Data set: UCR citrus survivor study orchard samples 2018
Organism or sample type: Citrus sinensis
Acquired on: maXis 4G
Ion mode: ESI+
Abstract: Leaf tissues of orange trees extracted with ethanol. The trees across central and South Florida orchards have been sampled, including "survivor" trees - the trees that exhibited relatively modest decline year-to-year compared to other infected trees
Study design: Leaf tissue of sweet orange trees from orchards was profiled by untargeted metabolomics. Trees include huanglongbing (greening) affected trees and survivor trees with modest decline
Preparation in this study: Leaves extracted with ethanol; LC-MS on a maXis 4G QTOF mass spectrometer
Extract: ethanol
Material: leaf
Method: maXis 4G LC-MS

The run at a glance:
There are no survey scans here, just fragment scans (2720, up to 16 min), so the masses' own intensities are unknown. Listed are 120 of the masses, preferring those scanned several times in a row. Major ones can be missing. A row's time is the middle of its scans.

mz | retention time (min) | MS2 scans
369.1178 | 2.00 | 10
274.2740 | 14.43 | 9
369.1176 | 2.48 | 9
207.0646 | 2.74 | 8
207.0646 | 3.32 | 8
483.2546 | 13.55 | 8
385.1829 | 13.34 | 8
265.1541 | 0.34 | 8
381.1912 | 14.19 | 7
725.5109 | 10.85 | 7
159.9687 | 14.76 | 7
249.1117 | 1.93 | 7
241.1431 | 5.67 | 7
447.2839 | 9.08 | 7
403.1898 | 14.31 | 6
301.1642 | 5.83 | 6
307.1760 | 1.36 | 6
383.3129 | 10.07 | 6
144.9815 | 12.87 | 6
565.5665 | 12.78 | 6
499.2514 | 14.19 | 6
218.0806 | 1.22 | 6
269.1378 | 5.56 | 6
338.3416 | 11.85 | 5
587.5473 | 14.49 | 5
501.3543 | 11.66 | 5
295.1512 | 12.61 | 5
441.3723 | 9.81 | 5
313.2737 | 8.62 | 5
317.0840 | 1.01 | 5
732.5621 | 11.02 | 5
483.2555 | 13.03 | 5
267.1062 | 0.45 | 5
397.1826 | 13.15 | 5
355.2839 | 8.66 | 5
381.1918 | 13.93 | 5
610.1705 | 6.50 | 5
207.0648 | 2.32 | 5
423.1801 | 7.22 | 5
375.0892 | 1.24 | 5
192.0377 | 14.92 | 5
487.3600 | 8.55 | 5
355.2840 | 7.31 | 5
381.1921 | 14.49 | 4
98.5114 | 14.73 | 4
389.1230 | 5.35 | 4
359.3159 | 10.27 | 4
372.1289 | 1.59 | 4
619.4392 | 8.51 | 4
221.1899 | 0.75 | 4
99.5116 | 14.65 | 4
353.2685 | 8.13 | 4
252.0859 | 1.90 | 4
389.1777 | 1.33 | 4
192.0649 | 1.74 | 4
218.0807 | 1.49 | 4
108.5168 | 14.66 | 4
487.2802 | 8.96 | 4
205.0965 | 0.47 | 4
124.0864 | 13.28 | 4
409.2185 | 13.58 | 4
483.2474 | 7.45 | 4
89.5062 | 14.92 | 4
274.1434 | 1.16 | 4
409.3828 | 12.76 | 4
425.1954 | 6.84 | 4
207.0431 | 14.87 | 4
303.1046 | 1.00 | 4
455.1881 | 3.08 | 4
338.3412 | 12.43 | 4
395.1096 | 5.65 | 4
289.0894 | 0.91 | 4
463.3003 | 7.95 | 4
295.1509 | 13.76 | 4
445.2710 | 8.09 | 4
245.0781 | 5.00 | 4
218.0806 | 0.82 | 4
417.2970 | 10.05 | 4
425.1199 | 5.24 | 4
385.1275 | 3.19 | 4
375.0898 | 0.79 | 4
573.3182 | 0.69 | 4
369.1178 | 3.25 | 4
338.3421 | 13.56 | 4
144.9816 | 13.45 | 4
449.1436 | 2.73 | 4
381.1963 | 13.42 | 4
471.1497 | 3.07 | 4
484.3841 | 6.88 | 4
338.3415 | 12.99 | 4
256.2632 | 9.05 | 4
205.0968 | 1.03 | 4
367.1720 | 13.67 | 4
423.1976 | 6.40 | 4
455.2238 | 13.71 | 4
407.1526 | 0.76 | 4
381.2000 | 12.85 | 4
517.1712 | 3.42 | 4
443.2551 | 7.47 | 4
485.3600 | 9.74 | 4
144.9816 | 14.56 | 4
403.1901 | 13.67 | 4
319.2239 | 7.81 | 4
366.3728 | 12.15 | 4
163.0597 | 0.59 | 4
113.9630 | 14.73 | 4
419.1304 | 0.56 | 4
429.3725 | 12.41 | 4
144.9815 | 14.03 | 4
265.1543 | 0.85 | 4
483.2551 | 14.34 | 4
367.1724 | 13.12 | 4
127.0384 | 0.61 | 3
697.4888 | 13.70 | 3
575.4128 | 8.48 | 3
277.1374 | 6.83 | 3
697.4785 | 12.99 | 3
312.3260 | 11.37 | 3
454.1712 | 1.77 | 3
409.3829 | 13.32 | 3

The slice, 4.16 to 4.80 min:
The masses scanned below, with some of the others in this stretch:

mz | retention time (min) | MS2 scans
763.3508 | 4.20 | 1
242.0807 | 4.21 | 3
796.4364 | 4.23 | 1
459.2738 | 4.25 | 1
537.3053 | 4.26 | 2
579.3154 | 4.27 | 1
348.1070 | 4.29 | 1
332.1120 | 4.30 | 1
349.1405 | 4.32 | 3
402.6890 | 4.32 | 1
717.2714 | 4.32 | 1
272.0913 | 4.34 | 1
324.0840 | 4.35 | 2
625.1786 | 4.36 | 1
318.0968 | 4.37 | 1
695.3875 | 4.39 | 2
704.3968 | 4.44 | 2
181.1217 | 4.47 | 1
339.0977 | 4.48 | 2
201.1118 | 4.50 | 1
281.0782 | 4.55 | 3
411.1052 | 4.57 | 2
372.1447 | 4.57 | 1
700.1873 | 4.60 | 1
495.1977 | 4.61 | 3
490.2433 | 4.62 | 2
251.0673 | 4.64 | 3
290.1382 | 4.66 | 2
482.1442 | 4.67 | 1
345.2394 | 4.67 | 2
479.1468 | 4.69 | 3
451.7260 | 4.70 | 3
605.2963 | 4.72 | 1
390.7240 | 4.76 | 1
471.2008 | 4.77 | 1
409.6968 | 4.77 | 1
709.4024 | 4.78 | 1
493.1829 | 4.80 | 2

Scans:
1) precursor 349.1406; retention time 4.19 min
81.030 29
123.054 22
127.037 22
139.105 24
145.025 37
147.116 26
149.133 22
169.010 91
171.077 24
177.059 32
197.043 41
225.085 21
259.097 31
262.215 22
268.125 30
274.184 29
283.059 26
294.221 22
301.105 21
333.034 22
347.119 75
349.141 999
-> Composition C20H22NaO4+; not identified further. This ion alone may not settle the call.

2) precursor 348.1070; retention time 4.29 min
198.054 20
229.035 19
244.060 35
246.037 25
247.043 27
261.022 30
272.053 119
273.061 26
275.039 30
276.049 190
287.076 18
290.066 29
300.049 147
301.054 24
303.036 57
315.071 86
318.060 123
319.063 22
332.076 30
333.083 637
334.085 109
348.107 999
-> Likely formula C17H17NO7 ([M+H]+, ion C17H18NO7+). Likely class: Quinolines and derivatives.
Structure candidates for C17H17NO7 [M+H]+, most likely first:
- 1,6-dihydroxy-2,3,4,5-tetramethoxy-10H-acridin-9-one, COc1c(OC)c(O)c2c(=O)c3ccc(O)c(OC)c3[nH]c2c1OC (19%)
- something else (81%)
Annotated peaks:
- 348.107 C17H18NO7+ (precursor)
- 333.083 C16H15NO7+•
- 332.076 C16H14NO7+ (CH4 lost)
- 318.060 C15H12NO7+ (C2H6 lost)
- 315.071 C16H13NO6+•
- 300.049 C15H10NO6+
- 290.066 C14H12NO6+ (C3H6O lost)
- 276.049 C13H10NO6+ (C4H8O lost)
- 272.053 C14H10NO5+ (C3H8O2 lost)
- 244.060 C13H10NO4+

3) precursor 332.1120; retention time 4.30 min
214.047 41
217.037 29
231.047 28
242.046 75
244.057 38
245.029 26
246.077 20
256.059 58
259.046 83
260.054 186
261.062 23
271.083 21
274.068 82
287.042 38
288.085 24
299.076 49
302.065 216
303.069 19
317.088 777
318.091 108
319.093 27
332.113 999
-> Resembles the [M+H]+ spectrum of buxifoliadine-H (COc1c(O)ccc2c(=O)c3c(O)cc(O)c(OC)c3n(C)c12, m/z 318.0972); the precursor differs by +CH2. (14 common, 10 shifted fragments) Formula C17H17NO6, [M+H]+. Reads as one more CH2 (methylated form or homolog). The link is tentative.
Annotated peaks:
- 332.113 C17H18NO6+ (precursor)
- 317.088 C16H15NO6+•
- 302.065 C15H12NO6+ (C2H6 lost)
- 288.085 C15H14NO5+ (C2H4O lost)
- 274.068 C14H12NO5+ (C3H6O lost)
- 260.054 C13H10NO5+ (C4H8O lost)
- 259.046 C13H9NO5+•
- 256.059 C14H10NO4+ (C3H8O2 lost)

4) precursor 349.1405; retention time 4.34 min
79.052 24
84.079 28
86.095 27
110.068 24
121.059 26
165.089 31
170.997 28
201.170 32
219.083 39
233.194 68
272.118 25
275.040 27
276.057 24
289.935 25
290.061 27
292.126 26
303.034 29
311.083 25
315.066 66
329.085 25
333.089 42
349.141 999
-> Fragments with one fitting formula: 86.095 C5H12N+, 84.079 C5H10N+. Often a marker: 86.095 (leucine or isoleucine immonium), 84.079 (lysine or pipecolate immonium); isomers are possible.

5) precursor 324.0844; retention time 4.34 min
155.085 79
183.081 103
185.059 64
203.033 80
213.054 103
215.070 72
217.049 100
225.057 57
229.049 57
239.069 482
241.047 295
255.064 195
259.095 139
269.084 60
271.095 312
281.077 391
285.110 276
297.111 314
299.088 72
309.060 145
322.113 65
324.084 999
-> Likely formula C16H15NO5 ([M+Na]+, ion C16H15NNaO5+).
Annotated peaks:
- 324.084 C16H15NNaO5+ (precursor)
- 309.060 C15H12NNaO5+•
- 281.077 C15H14NaO4+ (HNCO lost)
- 271.095 C16H15O4+ (NNaO lost)
- 259.095 C15H15O4+ (CNNaO lost)
- 255.064 C15H11O4+ (CH4NNaO lost)
- 239.069 C15H11O3+ (CH4NNaO2 lost)
- 229.049 C13H9O4+ (C3H6NNaO lost)
- 217.049 C12H9O4+
- 215.070 C13H11O3+
- 213.054 C13H9O3+
- 203.033 C11H7O4+
- 185.059 C12H9O2+
- 183.081 C13H11O+
- 155.085 C12H11+

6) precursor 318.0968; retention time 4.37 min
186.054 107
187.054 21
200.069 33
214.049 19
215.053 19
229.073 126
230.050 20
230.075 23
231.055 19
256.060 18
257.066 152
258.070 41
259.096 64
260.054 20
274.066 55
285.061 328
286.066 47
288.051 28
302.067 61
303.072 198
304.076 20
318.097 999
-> Likely formula C16H15NO6 ([M+H]+, ion C16H16NO6+). Likely class: Quinolines and derivatives.
Annotated peaks:
- 318.097 C16H16NO6+ (precursor)
- 303.072 C15H13NO6+•
- 288.051 C14H10NO6+ (C2H6 lost)
- 285.061 C15H11NO5+•
- 260.054 C13H10NO5+ (C3H6O lost)
- 259.096 C15H15O4+ (CHNO2 lost)
- 257.066 C14H11NO4+•
- 256.060 C14H10NO4+ (C2H6O2 lost)
- 229.073 C13H11NO3+•
- 215.053 C9H11O6+
- 214.049 C12H8NO3+
- 200.069 C12H10NO2+
- 186.054 C11H8NO2+

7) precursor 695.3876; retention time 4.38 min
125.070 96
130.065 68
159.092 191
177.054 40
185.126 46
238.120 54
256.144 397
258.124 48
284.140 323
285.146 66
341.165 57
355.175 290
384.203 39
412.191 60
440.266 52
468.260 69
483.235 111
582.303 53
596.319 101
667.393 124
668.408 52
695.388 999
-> Losses from the precursor: CO to 667.393. Fragments with one fitting formula: 130.065 C9H8N+. Often a marker: 130.065 (indole methylene); isomers are possible.

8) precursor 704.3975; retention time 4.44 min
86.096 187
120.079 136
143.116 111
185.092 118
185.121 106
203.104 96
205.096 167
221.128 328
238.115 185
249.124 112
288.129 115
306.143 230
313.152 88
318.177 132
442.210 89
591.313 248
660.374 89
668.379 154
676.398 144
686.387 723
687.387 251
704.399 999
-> Likely formula C34H53N7O9 ([M+H]+, ion C34H54N7O9+). Likely class: Carboxylic acids and derivatives.
Annotated peaks:
- 704.399 C34H54N7O9+ (precursor)
- 686.387 C34H52N7O8+ (H2O lost)
- 676.398 C33H54N7O8+ (CO lost)
- 442.210 C22H28N5O5+
- 249.124 C16H15N3+•
- 221.128 C12H17N2O2+
- 205.096 C11H13N2O2+
- 185.092 C8H13N2O3+
- 120.079 C8H10N+
- 86.096 C5H12N+

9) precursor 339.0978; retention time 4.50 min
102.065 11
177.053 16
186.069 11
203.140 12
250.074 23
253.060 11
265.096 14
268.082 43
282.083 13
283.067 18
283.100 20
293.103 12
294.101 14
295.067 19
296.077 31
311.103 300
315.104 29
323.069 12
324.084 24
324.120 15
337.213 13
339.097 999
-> Best ion formula, uncertain: C18H15N2O5+. A better scan would help confirm this.
Structure candidates for C18H16N2O6 [M+H-H2O]+, most likely first:
- minocromil, CCCc1c2nc(C(=O)O)cc(NC)c2cc2c(=O)cc(C(=O)O)oc12 (23%)
- something else (77%)
Annotated peaks:
- 339.097 C18H15N2O5+ (precursor)
- 311.103 C17H15N2O4+ (CO lost)
- 296.077 C16H12N2O4+•
- 268.082 C15H12N2O3+•
- 265.096 C16H13N2O2+ (C2H2O3 lost)
- 177.053 C10H9O3+

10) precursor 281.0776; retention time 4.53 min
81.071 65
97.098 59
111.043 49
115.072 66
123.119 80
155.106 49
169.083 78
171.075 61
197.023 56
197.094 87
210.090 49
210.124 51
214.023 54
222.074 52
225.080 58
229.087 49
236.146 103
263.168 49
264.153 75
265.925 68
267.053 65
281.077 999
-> Best ion formula, uncertain: C15H14NaO4+. A better scan would help confirm this.

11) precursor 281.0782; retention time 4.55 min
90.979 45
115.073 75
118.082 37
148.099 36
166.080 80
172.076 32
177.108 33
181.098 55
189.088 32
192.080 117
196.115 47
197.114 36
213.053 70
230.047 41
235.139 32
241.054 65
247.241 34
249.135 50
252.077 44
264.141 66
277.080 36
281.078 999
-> Best ion formula, uncertain: C15H14NaO4+. A better scan would help confirm this.

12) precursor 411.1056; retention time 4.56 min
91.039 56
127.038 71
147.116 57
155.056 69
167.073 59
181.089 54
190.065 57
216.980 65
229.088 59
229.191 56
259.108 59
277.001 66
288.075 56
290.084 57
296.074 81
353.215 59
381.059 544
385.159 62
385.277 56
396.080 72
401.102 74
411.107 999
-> Fragments with one fitting formula: 147.116 C11H15+, 91.039 C3H7O3+.

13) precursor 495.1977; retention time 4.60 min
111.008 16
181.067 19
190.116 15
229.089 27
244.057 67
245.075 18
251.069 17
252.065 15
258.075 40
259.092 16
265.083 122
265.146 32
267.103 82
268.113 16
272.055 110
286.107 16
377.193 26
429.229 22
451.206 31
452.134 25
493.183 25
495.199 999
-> Best ion formula, uncertain: C26H32NaO8+. A better scan would help confirm this.

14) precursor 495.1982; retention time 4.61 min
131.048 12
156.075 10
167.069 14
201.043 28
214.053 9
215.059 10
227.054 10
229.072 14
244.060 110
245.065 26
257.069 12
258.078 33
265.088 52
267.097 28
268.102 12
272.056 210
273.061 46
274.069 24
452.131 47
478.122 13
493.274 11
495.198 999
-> Best ion formula, uncertain: C26H32NaO8+. A better scan would help confirm this.

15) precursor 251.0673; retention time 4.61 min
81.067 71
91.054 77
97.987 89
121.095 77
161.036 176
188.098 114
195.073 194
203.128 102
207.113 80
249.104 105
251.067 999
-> Best ion formula, uncertain: C14H12NaO3+.

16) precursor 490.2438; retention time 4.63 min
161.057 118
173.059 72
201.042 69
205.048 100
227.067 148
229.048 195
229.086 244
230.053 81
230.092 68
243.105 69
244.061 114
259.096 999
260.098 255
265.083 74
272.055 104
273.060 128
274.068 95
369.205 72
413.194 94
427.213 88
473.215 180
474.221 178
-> Likely formula C26H32O8 ([M+NH4]+, ion C26H36NO8+). A better scan would help confirm this.
Structure candidates for C26H32O8 [M+NH4]+, most likely first:
- CC1(C)OC2CC(=O)OCC23C1CC(O)C1(C)C3CCC2(C)C(c3ccoc3)OC(=O)C3OC321 (31%)
- Isoobacunoic acid, CC1(C)OC(CC(=O)O)C2(C)C1CC(=O)C1(C)C2CCC2(C)C(c3ccoc3)OC(=O)C3OC321 (9%)
- something else (60%)
Annotated peaks:
- 474.221 C26H34O8+•
- 473.215 C26H33O8+ (NH3 lost)
- 427.213 C25H31O6+ (CH5NO2 lost)
- 413.194 C24H29O6+ (C2H7NO2 lost)
- 369.205 C23H29O4+
- 273.060 C11H13O8+
- 272.055 C14H10NO5+
- 265.083 C17H13O3+
- 259.096 C15H15O4+
- 244.061 C13H10NO4+
- 243.105 C8H19O8+
- 229.086 C14H13O3+
- 229.048 C13H9O4+
- 205.048 C11H9O4+
- 173.059 C11H9O2+

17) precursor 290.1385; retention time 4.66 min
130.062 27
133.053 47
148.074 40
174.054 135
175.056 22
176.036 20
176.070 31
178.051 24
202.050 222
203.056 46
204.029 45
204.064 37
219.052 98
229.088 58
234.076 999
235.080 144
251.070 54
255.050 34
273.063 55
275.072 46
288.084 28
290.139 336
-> Likely formula C16H19NO4 ([M+H]+, ion C16H20NO4+). Likely class: Quinolines and derivatives.
Annotated peaks:
- 290.139 C16H20NO4+ (precursor)
- 234.076 C12H12NO4+ (C4H8 lost)
- 204.029 C10H6NO4+ (C6H14 lost)
- 202.050 C11H8NO3+ (C5H12O lost)
- 174.054 C10H8NO2+

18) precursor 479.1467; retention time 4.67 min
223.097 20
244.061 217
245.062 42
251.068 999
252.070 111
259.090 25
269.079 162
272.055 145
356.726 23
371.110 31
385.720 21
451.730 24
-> Composition C28H24NaO6+; not identified further. A better scan would help confirm this.

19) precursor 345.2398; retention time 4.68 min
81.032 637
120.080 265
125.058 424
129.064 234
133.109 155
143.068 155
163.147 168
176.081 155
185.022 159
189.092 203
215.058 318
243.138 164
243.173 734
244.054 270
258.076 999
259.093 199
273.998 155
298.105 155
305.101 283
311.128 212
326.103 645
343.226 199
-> Fragments with one fitting formula: 120.080 C8H10N+. Often a marker: 120.080 (phenylalanine immonium); isomers are possible.

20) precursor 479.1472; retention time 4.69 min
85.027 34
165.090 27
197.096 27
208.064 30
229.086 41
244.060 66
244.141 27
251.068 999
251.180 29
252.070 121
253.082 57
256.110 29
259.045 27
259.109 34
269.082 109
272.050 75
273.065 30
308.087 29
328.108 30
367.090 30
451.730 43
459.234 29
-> Composition C28H24NaO6+; not identified further. A better scan would help confirm this.
Annotated peaks:
- 253.082 C14H14NaO3+
- 229.086 C14H13O3+

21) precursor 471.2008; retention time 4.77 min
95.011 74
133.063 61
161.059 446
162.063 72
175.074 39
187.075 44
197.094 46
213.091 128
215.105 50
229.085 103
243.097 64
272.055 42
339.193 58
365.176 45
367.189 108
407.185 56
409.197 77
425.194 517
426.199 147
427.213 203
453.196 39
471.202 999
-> Level 3: C26H30O8 | [M+H]+ | Limonin or isomer | O1C2CC(=O)OCC23C(CC(=O)C2(C)C3CCC3(C)C(c4ccoc4)OC(=O)C4OC432)C1(C)C. Belongs to Lipids and lipid-like molecules > Prenol lipids.
Annotated peaks:
- 471.202 C26H31O8+ (precursor)
- 427.213 C25H31O6+ (CO2 lost)
- 425.194 C25H29O6+ (CH2O2 lost)
- 409.197 C25H29O5+ (CH2O3 lost)
- 407.185 C25H27O5+ (CH2O2 + H2O lost)
- 367.189 C23H27O4+
- 339.193 C22H27O3+
- 215.105 C14H15O2+
- 213.091 C14H13O2+
- 197.094 C14H13O+
- 187.075 C12H11O2+
- 175.074 C11H11O2+
- 161.059 C10H9O2+

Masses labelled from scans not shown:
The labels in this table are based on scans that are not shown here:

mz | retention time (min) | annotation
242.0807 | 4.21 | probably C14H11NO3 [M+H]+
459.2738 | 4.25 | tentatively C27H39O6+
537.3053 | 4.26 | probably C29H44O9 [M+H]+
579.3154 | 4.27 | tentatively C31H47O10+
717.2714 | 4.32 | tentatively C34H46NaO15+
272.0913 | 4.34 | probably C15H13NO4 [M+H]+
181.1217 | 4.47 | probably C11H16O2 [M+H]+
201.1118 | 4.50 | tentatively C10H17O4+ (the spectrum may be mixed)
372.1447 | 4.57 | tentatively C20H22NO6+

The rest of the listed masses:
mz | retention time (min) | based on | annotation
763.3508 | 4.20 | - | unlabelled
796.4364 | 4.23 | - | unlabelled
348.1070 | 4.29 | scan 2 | probably C17H17NO7 [M+H]+
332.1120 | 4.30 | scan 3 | probably C17H17NO6 [M+H]+
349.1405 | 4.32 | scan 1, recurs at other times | probably C20H22NaO4+ (perhaps background, or a peak's tail)
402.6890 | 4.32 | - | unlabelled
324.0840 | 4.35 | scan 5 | probably C16H15NO5 [M+Na]+
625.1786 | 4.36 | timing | probably [2M+Na]+ of the molecule that gives 324.0840 (C16H15NO5)
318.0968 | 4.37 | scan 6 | probably C16H15NO6 [M+H]+
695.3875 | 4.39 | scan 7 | unlabelled
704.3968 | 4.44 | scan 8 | probably C34H53N7O9 [M+H]+
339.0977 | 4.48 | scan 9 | tentatively C18H15N2O5+
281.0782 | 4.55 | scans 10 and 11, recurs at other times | tentatively C15H14NaO4+ (perhaps background, or a peak's tail)
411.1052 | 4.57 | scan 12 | unlabelled
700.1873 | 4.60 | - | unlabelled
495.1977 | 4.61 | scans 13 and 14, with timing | probably [M+Na]+ of the molecule that gives 490.2433 (C26H32O8)
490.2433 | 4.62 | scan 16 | probably C26H32O8 [M+NH4]+
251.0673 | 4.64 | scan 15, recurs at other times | tentatively C14H12NaO3+ (perhaps background, or a peak's tail)
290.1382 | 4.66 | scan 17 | probably C16H19NO4 [M+H]+
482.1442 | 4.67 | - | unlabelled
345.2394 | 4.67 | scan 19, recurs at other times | unlabelled (perhaps background, or a peak's tail)
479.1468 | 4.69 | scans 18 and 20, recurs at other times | probably C28H24NaO6+ (perhaps background, or a peak's tail)
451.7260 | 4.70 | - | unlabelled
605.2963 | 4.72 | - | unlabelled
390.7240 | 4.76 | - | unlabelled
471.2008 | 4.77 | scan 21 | tentatively Limonin or an isomer, C26H30O8 [M+H]+
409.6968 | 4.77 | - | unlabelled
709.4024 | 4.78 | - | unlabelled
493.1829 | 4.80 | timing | probably [M+Na]+ of the molecule that gives 471.2008 (tentatively Limonin or an isomer)

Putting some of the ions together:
- At 4.35 min, 2 masses probably come from one molecule, C16H15NO5: 324.0840 [M+Na]+ and 625.1786 [2M+Na]+.
- At 4.62 min, 2 masses probably come from one molecule, C26H32O8: 490.2433 [M+NH4]+ and 495.1977 [M+Na]+.
- At 4.77 min, 2 masses probably come from one molecule, tentatively Limonin or an isomer (C26H30O8): 471.2008 [M+H]+ and 493.1829 [M+Na]+.